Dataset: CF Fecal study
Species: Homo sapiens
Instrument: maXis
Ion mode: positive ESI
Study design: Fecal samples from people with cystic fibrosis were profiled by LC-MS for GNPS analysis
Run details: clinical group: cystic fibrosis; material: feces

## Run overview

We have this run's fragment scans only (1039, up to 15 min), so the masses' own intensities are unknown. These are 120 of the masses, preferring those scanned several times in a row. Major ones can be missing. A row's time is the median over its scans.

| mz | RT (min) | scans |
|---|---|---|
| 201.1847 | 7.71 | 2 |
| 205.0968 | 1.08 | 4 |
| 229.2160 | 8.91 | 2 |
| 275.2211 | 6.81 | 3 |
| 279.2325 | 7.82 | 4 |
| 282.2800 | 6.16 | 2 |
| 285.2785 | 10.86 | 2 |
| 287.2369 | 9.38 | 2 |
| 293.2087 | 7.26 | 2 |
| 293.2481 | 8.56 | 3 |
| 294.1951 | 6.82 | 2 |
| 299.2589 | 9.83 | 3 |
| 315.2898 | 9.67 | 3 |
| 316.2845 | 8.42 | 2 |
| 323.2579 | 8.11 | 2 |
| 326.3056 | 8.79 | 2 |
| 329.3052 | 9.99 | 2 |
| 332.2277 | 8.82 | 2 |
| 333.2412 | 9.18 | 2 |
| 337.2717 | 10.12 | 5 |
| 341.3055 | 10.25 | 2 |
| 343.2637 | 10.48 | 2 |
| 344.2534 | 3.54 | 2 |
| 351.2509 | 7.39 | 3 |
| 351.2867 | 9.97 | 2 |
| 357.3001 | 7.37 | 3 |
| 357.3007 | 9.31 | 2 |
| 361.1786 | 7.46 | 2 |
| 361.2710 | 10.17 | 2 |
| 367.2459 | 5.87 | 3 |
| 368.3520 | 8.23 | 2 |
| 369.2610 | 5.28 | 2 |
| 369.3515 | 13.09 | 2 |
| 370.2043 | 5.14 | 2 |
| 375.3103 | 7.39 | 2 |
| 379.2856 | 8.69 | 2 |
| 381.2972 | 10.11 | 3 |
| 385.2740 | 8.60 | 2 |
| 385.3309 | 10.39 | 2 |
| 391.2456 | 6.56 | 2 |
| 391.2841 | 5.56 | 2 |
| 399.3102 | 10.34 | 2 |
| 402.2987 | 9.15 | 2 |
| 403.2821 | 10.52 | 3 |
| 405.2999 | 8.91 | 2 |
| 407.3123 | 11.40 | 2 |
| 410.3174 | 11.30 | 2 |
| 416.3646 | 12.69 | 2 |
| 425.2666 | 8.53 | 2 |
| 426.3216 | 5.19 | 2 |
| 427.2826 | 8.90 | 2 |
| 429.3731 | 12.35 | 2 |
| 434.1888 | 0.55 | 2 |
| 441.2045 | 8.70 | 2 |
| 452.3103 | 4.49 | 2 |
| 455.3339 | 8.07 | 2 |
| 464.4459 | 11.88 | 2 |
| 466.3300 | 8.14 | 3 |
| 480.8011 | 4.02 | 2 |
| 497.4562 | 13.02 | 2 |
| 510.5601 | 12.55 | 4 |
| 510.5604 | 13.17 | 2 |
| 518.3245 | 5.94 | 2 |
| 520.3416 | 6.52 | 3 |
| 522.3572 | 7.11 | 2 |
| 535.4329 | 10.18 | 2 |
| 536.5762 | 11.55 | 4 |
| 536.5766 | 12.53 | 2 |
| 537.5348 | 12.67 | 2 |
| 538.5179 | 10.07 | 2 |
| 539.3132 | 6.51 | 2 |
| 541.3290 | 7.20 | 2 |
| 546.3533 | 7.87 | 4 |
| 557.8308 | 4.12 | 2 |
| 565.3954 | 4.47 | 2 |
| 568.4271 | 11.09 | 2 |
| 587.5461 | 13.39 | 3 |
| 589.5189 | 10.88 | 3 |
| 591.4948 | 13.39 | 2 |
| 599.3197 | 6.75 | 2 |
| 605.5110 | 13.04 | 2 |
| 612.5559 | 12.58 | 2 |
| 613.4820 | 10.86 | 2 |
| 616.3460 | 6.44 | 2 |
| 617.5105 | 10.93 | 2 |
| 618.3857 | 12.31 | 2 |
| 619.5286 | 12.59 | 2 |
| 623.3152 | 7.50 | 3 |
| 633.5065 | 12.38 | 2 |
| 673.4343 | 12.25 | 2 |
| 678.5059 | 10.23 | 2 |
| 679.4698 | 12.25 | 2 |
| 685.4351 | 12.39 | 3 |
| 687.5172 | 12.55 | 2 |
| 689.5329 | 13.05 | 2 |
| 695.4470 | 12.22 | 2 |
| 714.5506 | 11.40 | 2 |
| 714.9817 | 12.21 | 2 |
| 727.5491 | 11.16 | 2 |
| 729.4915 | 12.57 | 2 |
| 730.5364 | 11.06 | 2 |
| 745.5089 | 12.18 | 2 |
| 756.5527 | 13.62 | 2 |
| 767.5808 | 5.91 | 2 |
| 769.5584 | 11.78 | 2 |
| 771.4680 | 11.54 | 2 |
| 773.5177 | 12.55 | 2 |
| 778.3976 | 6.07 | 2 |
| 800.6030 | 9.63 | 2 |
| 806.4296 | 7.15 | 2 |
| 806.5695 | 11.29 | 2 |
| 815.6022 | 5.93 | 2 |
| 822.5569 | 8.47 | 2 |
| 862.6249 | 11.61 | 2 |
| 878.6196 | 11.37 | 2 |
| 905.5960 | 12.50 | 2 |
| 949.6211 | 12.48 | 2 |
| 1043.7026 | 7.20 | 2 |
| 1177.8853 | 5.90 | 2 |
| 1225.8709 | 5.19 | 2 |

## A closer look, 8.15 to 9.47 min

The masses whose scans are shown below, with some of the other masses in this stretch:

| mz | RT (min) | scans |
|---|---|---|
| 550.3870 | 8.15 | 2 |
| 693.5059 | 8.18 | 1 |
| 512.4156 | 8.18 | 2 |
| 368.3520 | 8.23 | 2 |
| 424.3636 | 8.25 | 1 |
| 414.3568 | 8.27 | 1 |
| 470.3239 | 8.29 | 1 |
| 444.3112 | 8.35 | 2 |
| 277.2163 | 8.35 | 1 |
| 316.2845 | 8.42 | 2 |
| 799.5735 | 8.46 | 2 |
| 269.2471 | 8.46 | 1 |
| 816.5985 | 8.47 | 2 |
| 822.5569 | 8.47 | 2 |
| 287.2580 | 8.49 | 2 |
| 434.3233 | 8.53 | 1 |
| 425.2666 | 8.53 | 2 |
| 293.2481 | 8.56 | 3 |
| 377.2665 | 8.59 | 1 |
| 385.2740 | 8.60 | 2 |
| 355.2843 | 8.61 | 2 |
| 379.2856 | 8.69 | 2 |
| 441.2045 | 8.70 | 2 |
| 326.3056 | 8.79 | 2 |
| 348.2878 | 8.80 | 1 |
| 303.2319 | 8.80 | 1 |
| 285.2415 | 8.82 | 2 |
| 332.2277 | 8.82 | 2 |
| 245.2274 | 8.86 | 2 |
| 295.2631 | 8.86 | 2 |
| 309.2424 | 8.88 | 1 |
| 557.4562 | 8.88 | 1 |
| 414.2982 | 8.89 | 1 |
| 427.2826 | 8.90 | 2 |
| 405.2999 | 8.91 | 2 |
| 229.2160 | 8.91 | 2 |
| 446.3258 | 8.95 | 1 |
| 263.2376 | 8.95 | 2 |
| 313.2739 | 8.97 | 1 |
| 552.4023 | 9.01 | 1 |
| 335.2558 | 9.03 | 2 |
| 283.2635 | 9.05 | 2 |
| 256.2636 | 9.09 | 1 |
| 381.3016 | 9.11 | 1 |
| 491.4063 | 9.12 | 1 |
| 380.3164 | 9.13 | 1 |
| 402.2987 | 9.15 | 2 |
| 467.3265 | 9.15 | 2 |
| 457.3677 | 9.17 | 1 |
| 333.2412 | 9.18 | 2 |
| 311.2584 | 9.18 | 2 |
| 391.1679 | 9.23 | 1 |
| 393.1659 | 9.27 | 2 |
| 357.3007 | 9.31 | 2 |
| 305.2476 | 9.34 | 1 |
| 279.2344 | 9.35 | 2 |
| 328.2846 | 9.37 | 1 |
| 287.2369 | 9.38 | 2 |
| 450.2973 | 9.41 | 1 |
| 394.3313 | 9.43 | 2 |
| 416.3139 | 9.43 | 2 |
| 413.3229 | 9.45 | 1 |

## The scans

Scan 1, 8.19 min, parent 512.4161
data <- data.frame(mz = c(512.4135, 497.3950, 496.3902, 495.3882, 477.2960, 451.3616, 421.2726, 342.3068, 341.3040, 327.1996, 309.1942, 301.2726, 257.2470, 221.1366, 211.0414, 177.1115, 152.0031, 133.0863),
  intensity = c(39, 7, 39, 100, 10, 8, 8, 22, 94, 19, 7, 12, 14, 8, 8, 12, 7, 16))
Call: Losses from the precursor: NH3 to 495.3882. Small ions: 133.0863 C6H13O3+. Often a marker: 133.0863 (polyethylene glycol unit); isomers are possible.

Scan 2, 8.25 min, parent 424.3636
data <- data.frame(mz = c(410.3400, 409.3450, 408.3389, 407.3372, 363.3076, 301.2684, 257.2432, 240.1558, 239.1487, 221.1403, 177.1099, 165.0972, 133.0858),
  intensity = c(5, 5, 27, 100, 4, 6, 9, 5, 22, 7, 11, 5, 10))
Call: Losses from the precursor: NH3 to 407.3372.

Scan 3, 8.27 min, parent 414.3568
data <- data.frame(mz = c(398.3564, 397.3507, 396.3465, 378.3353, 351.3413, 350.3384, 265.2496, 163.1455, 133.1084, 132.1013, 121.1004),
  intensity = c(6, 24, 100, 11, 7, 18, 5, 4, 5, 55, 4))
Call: Ion formula C24H48NO4+; adduct and structure open. Likely class: Carboxylic acids and derivatives.
Peaks: 121.1004 C9H13+; 132.1013 C6H14NO2+; 378.3353 C24H44NO2+ loss of 2 H2O; 396.3465 C24H46NO3+ loss of H2O

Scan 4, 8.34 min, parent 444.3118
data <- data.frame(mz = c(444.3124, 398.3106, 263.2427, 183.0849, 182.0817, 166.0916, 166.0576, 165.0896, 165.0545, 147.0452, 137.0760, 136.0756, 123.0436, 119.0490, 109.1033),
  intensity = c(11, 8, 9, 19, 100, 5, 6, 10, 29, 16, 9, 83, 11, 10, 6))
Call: C27H41NO4, seen as [M+H]+: FA 18:2 amide of tyrosine. The chain is known only by its carbons and double bonds. Compound class: N-acyl amide.
Peaks: 119.0490 C8H7O+; 123.0436 C7H7O2+; 136.0756 C8H10NO+; 165.0545 C9H9O3+; 182.0817 C9H12NO3+; 444.3124 C27H42NO4+ (precursor)

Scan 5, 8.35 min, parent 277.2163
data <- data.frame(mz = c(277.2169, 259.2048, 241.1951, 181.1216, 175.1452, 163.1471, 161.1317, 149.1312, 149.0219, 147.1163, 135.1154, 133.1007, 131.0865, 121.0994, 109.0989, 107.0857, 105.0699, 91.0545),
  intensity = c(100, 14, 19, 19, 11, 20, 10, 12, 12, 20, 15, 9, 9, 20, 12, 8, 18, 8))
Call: Ion formula C18H29O2+; adduct and structure open.
Peaks: 91.0545 C7H7+ loss of C11H22O2; 105.0699 C8H9+ loss of C10H20O2; 107.0857 C8H11+ loss of C10H18O2; 133.1007 C10H13+ loss of C8H16O2; 147.1163 C11H15+ loss of C7H14O2; 161.1317 C12H17+ loss of C6H12O2; 163.1471 C12H19+ loss of C6H10O2; 181.1216 C11H17O2+ loss of C7H12; 241.1951 C18H25+ loss of 2 H2O; 259.2048 C18H27O+ loss of H2O; 277.2169 C18H29O2+ (precursor)

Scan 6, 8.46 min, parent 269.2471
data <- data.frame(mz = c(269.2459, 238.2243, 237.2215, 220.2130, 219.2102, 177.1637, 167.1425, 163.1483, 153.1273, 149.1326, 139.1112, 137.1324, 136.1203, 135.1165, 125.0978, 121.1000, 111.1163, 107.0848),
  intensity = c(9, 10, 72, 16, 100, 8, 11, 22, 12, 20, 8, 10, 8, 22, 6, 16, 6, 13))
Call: Ion formula C17H33O2+; adduct and structure open. Likely class: Fatty Acyls.
Peaks: 107.0848 C8H11+; 111.1163 C8H15+ loss of C9H18O2; 121.1000 C9H13+; 135.1165 C10H15+; 137.1324 C10H17+ loss of C7H16O2; 139.1112 C9H15O+ loss of C8H18O; 153.1273 C10H17O+ loss of C7H16O; 167.1425 C11H19O+ loss of C6H14O; 219.2102 C16H27+; 237.2215 C16H29O+ loss of CH4O; 269.2459 C17H33O2+ (precursor)

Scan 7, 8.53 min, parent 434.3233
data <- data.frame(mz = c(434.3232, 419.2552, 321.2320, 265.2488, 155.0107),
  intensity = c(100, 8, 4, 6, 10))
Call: Ion C24H45NNaO4+, likely [M+Na]+ of C24H45NO4; structure open. Likely class: Carboxylic acids and derivatives. This ion alone may not settle the call.
Peaks: 265.2488 C16H34NaO+ loss of C8H11NO3; 434.3232 C24H45NNaO4+ (precursor)

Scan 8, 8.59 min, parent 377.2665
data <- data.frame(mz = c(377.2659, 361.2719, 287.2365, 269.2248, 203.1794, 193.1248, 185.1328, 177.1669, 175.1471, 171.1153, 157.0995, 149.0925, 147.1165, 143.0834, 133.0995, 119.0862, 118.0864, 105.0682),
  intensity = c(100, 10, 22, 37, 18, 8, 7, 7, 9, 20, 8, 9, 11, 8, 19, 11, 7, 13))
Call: [M+Na]+ of MG 18:2, C21H38O4. This ion alone may not settle the call.
Peaks: 119.0862 C9H11+; 147.1165 C11H15+; 149.0925 C8H14NaO+; 175.1471 C13H19+; 185.1328 C14H17+; 203.1794 C15H23+; 287.2365 C20H31O+; 377.2659 C21H38NaO4+ (precursor)

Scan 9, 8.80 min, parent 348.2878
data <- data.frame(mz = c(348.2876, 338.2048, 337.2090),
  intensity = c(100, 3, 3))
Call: Ion formula C20H39NNaO2+; adduct and structure open. This ion alone may not settle the call.

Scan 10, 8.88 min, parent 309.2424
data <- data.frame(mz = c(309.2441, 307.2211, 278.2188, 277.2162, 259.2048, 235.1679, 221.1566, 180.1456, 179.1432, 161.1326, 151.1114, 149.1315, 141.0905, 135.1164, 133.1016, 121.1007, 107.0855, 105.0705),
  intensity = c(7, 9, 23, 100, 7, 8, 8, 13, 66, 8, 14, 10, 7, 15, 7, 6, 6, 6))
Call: Ion formula C19H33O3+; adduct and structure open. Likely class: Fatty Acyls.
Peaks: 105.0705 C8H9+; 107.0855 C8H11+; 121.1007 C9H13+ loss of C10H20O3; 133.1016 C10H13+ loss of C9H20O3; 135.1164 C10H15+ loss of C9H18O3; 141.0905 C8H13O2+ loss of C11H20O; 149.1315 C11H17+ loss of C8H16O3; 151.1114 C10H15O+ loss of C9H18O2; 161.1326 C12H17+ loss of C7H16O3; 179.1432 C12H19O+ loss of C7H14O2; 235.1679 C15H23O2+ loss of C4H10O; 259.2048 C18H27O+; 277.2162 C18H29O2+ loss of CH4O; 309.2441 C19H33O3+ (precursor)

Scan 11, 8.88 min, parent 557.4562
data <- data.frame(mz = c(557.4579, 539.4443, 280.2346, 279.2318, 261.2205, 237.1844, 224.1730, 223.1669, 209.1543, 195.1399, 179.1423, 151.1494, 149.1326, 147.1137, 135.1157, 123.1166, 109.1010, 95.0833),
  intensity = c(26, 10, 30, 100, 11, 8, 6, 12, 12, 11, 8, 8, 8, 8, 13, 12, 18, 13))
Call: Ion formula C36H61O4+; adduct and structure open. Likely class: Fatty Acyls.
Peaks: 109.1010 C8H13+; 123.1166 C9H15+; 135.1157 C10H15+; 149.1326 C11H17+; 179.1423 C12H19O+; 209.1543 C13H21O2+; 237.1844 C15H25O2+; 261.2205 C18H29O+; 279.2318 C18H31O2+; 539.4443 C36H59O3+ loss of H2O; 557.4579 C36H61O4+ (precursor)

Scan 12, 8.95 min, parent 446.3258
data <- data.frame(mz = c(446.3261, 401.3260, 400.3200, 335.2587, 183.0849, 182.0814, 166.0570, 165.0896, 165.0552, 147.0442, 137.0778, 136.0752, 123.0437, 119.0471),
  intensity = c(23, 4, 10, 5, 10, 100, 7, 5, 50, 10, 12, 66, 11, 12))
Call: Ion formula C27H44NO4+; adduct and structure open. Likely class: Carboxylic acids and derivatives.
Peaks: 123.0437 C7H7O2+; 136.0752 C8H10NO+; 147.0442 C9H7O2+; 165.0552 C9H9O3+; 182.0814 C9H12NO3+; 335.2587 C21H35O3+ loss of C6H9NO; 400.3200 C26H42NO2+ loss of CH2O2; 446.3261 C27H44NO4+ (precursor)

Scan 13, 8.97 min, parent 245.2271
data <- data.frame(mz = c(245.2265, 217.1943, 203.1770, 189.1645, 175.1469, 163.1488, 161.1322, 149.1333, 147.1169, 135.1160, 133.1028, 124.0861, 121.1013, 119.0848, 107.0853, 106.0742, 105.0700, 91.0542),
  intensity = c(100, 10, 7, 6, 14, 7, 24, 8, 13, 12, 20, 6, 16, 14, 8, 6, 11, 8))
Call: Ion formula C18H29+; adduct and structure open.
Peaks: 91.0542 C7H7+ loss of C11H22; 105.0700 C8H9+ loss of C10H20; 107.0853 C8H11+ loss of C10H18; 119.0848 C9H11+ loss of C9H18; 121.1013 C9H13+ loss of C9H16; 135.1160 C10H15+ loss of C8H14; 147.1169 C11H15+ loss of C7H14; 161.1322 C12H17+ loss of C6H12; 163.1488 C12H19+ loss of C6H10; 175.1469 C13H19+ loss of C5H10; 189.1645 C14H21+ loss of C4H8; 217.1943 C16H25+ loss of C2H4; 245.2265 C18H29+ (precursor)
Chance of each structure for C18H30O [M+H-H2O]+: octadeca-7,9,12,15-tetraen-6-ol, CCC=CCC=CCC=CC=CC(O)CCCCC 0.44; octadeca-3,6,10,12-tetraen-9-ol, CCC=CCC=CCC(O)C=CC=CCCCCC 0.06; octadeca-4,6,9,12-tetraen-3-ol, CCCCCC=CCC=CCC=CC=CC(O)CC 0.04; not listed 0.46

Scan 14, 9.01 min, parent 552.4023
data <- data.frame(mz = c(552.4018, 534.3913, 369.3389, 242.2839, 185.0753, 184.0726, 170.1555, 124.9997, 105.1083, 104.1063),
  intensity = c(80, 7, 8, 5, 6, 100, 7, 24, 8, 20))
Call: lysophosphatidylcholine; LPC 20:0; C28H58NO7P; [M+H]+.
Peaks: 104.1063 C5H14NO+; 124.9997 C2H6O4P+; 184.0726 C5H15NO4P+; 242.2839 C16H36N+; 534.3913 C28H57NO6P+ loss of H2O; 552.4018 C28H59NO7P+ (precursor)

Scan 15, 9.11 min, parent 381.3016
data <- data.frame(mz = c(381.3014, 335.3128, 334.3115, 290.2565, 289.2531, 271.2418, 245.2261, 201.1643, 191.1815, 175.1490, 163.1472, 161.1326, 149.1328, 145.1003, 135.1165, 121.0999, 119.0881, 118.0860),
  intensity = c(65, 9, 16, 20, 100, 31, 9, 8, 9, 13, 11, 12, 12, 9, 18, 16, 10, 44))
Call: Ion C23H41O4+, likely [M+H]+ of C23H40O4; structure open. A better scan would help confirm this.
Peaks: 135.1165 C10H15+; 145.1003 C11H13+; 149.1328 C11H17+; 161.1326 C12H17+; 163.1472 C12H19+; 201.1643 C15H21+; 245.2261 C18H29+ loss of C5H12O4; 271.2418 C20H31+; 289.2531 C20H33O+ loss of C3H8O3; 381.3014 C23H41O4+ (precursor)

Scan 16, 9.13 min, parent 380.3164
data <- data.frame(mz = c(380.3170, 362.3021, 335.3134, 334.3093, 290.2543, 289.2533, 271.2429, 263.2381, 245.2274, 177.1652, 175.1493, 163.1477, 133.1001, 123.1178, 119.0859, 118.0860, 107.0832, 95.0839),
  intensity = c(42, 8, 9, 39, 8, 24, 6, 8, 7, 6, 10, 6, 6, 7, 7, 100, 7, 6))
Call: Probably FA 18:2 amide of norvaline, C23H41NO3, as [M+H]+.
Peaks: 118.0860 C5H12NO2+; 119.0859 C9H11+; 133.1001 C10H13+; 163.1477 C12H19+; 245.2274 C18H29+ loss of C5H13NO3; 263.2381 C18H31O+ loss of C5H11NO2; 271.2429 C20H31+; 289.2533 C20H33O+ loss of C3H9NO2; 334.3093 C22H40NO+ loss of CH2O2; 380.3170 C23H42NO3+ (precursor)

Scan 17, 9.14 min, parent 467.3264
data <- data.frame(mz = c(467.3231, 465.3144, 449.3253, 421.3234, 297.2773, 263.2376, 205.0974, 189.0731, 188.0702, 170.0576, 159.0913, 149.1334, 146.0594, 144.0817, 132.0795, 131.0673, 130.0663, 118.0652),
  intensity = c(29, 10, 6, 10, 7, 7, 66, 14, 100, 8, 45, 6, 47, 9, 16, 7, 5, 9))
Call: Lipid FA 18:2 amide of tryptophan (C29H42N2O3, [M+H]+), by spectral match. Double-bond position and branching are not determined. Belongs to N-acyl amide.
Peaks: 118.0652 C8H8N+; 146.0594 C9H8NO+; 159.0913 C10H11N2+; 188.0702 C11H10NO2+; 205.0974 C11H13N2O2+; 467.3231 C29H43N2O3+ (precursor)

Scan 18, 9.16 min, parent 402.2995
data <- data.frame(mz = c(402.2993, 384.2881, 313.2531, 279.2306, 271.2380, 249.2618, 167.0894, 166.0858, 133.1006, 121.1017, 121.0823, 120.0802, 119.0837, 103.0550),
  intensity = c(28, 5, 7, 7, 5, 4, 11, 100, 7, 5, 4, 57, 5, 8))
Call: Elutes with scan 16, and together they fit one molecule, C23H41NO3, as [M+H]+ there and [M+Na]+ here. From this scan alone: Tentative: FA 16:1 amide of phenylalanine (C25H39NO3, [M+H]+). Class: N-acyl amide.
Peaks: 103.0550 C8H7+; 120.0802 C8H10N+; 121.1017 C9H13+; 166.0858 C9H12NO2+; 402.2993 C25H40NO3+ (precursor)

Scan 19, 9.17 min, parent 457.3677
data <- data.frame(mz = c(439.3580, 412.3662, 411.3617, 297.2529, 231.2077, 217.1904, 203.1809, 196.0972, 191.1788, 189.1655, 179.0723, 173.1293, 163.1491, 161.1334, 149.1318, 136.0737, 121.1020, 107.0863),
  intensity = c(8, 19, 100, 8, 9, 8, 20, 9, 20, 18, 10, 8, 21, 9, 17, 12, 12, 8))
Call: Ion C30H49O3+, likely [M+H]+ of C30H48O3; structure open. A better scan would help confirm this.
Peaks: 107.0863 C8H11+; 149.1318 C11H17+; 191.1788 C14H23+; 411.3617 C29H47O+ loss of CH2O2; 439.3580 C30H47O2+ loss of H2O
Chance of each structure for C30H48O3 [M+H]+: Ursolic acid, CC1CCC2(C(=O)O)CCC3(C)C(=CCC4C5(C)CCC(O)C(C)(C)C5CCC43C)C2C1C 0.12; CC(C)C1CCC2(C(=O)O)CCC3(C)C(CCC4C5(C)CCC(=O)C(C)(C)C5CCC43C)C12 0.10; Oleanolic acid, CC1(C)CCC2(C(=O)O)CCC3(C)C(=CCC4C5(C)CCC(O)C(C)(C)C5CCC43C)C2C1 0.07; Bacosine, C=C(C)C1CCC2(C)CCC3(C(=O)O)C(CCC4C5(C)CCC(O)C(C)(C)C5CCC43C)C12 0.04; 28-oxoallobetulin, CC1(C)CCC23CCC4(C)C(CCC5C6(C)CCC(O)C(C)(C)C6CCC54C)C2C1OC3=O 0.03; not listed 0.64

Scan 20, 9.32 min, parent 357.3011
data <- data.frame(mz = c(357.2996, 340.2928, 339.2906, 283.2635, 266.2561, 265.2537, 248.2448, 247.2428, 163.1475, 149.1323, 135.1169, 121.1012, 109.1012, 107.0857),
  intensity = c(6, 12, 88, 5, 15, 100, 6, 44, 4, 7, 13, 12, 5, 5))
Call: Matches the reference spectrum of MG 18:1: C21H40O4, ion [M+H]+. Compound class: monoacylglycerol.
Peaks: 107.0857 C8H11+; 109.1012 C8H13+; 121.1012 C9H13+; 135.1169 C10H15+; 149.1323 C11H17+; 163.1475 C12H19+; 247.2428 C18H31+; 265.2537 C18H33O+ loss of C3H8O3; 283.2635 C18H35O2+ loss of C3H6O2; 339.2906 C21H39O3+ loss of H2O; 357.2996 C21H41O4+ (precursor)

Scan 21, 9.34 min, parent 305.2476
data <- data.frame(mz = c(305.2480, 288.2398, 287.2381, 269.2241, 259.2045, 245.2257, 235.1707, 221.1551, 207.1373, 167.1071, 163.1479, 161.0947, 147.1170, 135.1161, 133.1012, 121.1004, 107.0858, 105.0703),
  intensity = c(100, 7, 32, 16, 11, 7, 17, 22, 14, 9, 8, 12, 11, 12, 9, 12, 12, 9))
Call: Ion formula C20H33O2+; adduct and structure open.
Peaks: 105.0703 C8H9+; 107.0858 C8H11+ loss of C12H22O2; 121.1004 C9H13+ loss of C11H20O2; 133.1012 C10H13+ loss of C10H20O2; 135.1161 C10H15+ loss of C10H18O2; 147.1170 C11H15+ loss of C9H18O2; 163.1479 C12H19+ loss of C8H14O2; 167.1071 C10H15O2+ loss of C10H18; 207.1373 C13H19O2+ loss of C7H14; 245.2257 C18H29+ loss of C2H4O2; 259.2045 C18H27O+ loss of C2H6O; 287.2381 C20H31O+ loss of H2O; 305.2480 C20H33O2+ (precursor)

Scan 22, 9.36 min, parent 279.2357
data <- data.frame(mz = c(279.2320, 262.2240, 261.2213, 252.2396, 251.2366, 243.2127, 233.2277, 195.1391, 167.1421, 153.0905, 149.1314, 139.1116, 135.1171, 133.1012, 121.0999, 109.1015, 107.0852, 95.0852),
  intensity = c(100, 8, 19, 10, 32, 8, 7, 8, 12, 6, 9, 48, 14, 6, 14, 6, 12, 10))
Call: Unknown.

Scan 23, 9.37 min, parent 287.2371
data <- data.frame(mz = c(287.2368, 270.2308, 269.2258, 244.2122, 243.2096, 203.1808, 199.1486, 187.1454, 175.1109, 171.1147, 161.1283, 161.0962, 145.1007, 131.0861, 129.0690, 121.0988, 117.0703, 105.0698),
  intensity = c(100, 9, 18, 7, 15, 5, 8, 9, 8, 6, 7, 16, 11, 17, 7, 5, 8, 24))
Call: Ion formula C20H31O+; adduct and structure open.
Peaks: 105.0698 C8H9+ loss of C12H22O; 117.0703 C9H9+ loss of C11H22O; 129.0690 C10H9+ loss of C10H22O; 131.0861 C10H11+ loss of C10H20O; 145.1007 C11H13+ loss of C9H18O; 161.0962 C11H13O+ loss of C9H18; 175.1109 C12H15O+ loss of C8H16; 199.1486 C15H19+ loss of C5H12O; 243.2096 C18H27+ loss of C2H4O; 269.2258 C20H29+ loss of H2O; 287.2368 C20H31O+ (precursor)

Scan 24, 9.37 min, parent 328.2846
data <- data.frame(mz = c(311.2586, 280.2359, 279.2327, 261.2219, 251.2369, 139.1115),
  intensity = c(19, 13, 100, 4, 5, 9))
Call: Probably FA 18:2;O methyl ester, C19H34O3, as [M+NH4]+.
Peaks: 139.1115 C9H15O+ loss of C10H23NO2; 251.2369 C17H31O+ loss of C2H7NO2; 261.2219 C18H29O+; 279.2327 C18H31O2+; 311.2586 C19H35O3+ loss of NH3

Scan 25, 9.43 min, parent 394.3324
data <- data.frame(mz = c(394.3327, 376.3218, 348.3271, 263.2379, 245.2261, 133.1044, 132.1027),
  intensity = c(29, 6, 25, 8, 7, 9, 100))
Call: Ion formula C24H44NO3+; adduct and structure open. Likely class: Carboxylic acids and derivatives.
Peaks: 132.1027 C6H14NO2+; 245.2261 C18H29+ loss of C6H15NO3; 263.2379 C18H31O+ loss of C6H13NO2; 348.3271 C23H42NO+ loss of CH2O2; 376.3218 C24H42NO2+ loss of H2O; 394.3327 C24H44NO3+ (precursor)

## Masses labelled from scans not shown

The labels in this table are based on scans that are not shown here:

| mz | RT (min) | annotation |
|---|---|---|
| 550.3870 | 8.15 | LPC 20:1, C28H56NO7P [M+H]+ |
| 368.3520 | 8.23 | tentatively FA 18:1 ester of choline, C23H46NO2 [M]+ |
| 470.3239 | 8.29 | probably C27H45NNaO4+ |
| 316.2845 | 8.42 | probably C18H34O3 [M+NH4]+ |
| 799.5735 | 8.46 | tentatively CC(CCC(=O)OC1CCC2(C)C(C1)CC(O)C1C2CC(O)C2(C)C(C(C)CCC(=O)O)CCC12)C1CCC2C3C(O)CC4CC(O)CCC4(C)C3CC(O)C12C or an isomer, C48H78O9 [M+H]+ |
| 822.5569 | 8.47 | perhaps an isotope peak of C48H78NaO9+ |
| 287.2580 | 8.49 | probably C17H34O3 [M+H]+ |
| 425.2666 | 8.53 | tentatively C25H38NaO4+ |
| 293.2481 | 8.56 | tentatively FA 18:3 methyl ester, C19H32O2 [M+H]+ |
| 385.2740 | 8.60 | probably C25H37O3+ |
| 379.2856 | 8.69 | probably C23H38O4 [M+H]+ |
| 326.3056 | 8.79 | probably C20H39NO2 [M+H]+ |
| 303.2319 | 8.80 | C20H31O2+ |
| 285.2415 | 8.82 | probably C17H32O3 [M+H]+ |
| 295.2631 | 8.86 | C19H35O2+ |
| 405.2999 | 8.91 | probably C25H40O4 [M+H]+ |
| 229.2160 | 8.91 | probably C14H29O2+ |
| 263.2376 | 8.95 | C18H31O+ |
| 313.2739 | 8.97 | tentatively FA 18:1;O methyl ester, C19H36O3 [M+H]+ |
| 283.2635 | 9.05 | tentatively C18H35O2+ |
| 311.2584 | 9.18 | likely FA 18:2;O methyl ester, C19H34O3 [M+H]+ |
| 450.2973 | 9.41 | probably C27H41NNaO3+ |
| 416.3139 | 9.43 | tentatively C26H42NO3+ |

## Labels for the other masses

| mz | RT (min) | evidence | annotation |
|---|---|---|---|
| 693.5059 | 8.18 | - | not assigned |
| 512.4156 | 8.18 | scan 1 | not assigned |
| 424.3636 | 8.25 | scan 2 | not assigned |
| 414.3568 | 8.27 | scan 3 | C24H48NO4+ |
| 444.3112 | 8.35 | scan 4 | putatively FA 18:2 amide of tyrosine, C27H41NO4 [M+H]+ |
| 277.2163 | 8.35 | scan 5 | C18H29O2+ |
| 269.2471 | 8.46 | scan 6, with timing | probably [M+H-H2O]+ of the molecule that gives 287.2580 (C17H34O3) |
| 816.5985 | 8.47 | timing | probably [M+NH4]+ of the molecule that gives 799.5735 (C48H78O9) |
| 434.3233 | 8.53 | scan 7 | probably C24H45NO4 [M+Na]+ |
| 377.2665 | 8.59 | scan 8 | likely MG 18:2, C21H38O4 [M+Na]+ |
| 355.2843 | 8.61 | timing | probably [M+H]+ of the molecule that gives 377.2665 (likely MG 18:2) |
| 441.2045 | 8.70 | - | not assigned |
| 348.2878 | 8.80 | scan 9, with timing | probably [M+Na]+ of the molecule that gives 326.3056 (C20H39NO2) |
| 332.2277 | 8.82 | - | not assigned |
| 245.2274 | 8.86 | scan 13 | C18H29+ |
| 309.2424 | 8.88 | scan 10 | C19H33O3+ |
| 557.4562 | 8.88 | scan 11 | C36H61O4+ |
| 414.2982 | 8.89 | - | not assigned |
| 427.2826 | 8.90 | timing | probably [M+Na]+ of the molecule that gives 405.2999 (C25H40O4) |
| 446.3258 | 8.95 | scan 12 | C27H44NO4+ |
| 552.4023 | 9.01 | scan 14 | LPC 20:0, C28H58NO7P [M+H]+ |
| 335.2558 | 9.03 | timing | probably [M+Na]+ of the molecule that gives 313.2739 (tentatively FA 18:1;O methyl ester) |
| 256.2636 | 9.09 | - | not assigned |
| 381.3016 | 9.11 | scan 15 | probably C23H40O4 [M+H]+ |
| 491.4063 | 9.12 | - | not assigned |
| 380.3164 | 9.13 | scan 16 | likely FA 18:2 amide of norvaline, C23H41NO3 [M+H]+ |
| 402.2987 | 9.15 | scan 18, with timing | tentatively FA 16:1 amide of phenylalanine or an isomer, C25H39NO3 [M+H]+, though it may just be [M+Na]+ of the molecule that gives 380.3164 (likely FA 18:2 amide of norvaline) |
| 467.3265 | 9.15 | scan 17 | putatively FA 18:2 amide of tryptophan, C29H42N2O3 [M+H]+ |
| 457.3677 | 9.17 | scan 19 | probably C30H48O3 [M+H]+ |
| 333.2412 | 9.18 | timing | probably [M+Na]+ of the molecule that gives 311.2584 (likely FA 18:2;O methyl ester) |
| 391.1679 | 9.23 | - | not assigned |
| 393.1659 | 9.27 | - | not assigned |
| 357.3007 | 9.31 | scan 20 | putatively MG 18:1, C21H40O4 [M+H]+ |
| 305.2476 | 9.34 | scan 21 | C20H33O2+ |
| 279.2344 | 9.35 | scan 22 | not assigned |
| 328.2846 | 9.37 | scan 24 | likely FA 18:2;O methyl ester, C19H34O3 [M+NH4]+ |
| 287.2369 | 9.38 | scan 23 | C20H31O+ |
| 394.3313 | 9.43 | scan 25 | C24H44NO3+ |
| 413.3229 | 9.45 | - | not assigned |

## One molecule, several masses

- At 8.46 min, 2 masses probably come from one molecule, tentatively CC(CCC(=O)OC1CCC2(C)C(C1)CC(O)C1C2CC(O)C2(C)C(C(C)CCC(=O)O)CCC12)C1CCC2C3C(O)CC4CC(O)CCC4(C)C3CC(O)C12C or an isomer (C48H78O9): 799.5735 [M+H]+ and 816.5985 [M+NH4]+.
- At 8.49 min, 2 masses probably come from one molecule, C17H34O3: 287.2580 [M+H]+ and 269.2471 [M+H-H2O]+.
- At 8.59 min, 2 masses probably come from one molecule, likely MG 18:2 (C21H38O4): 377.2665 [M+Na]+ and 355.2843 [M+H]+.
- At 8.79 min, 2 masses probably come from one molecule, C20H39NO2: 326.3056 [M+H]+ and 348.2878 [M+Na]+.
- At 8.91 min, 2 masses probably come from one molecule, C25H40O4: 405.2999 [M+H]+ and 427.2826 [M+Na]+.
- At 8.97 min, 2 masses probably come from one molecule, tentatively FA 18:1;O methyl ester (C19H36O3): 313.2739 [M+H]+ and 335.2558 [M+Na]+.
- At 9.18 min, 2 masses probably come from one molecule, likely FA 18:2;O methyl ester (C19H34O3): 311.2584 [M+H]+ and 333.2412 [M+Na]+.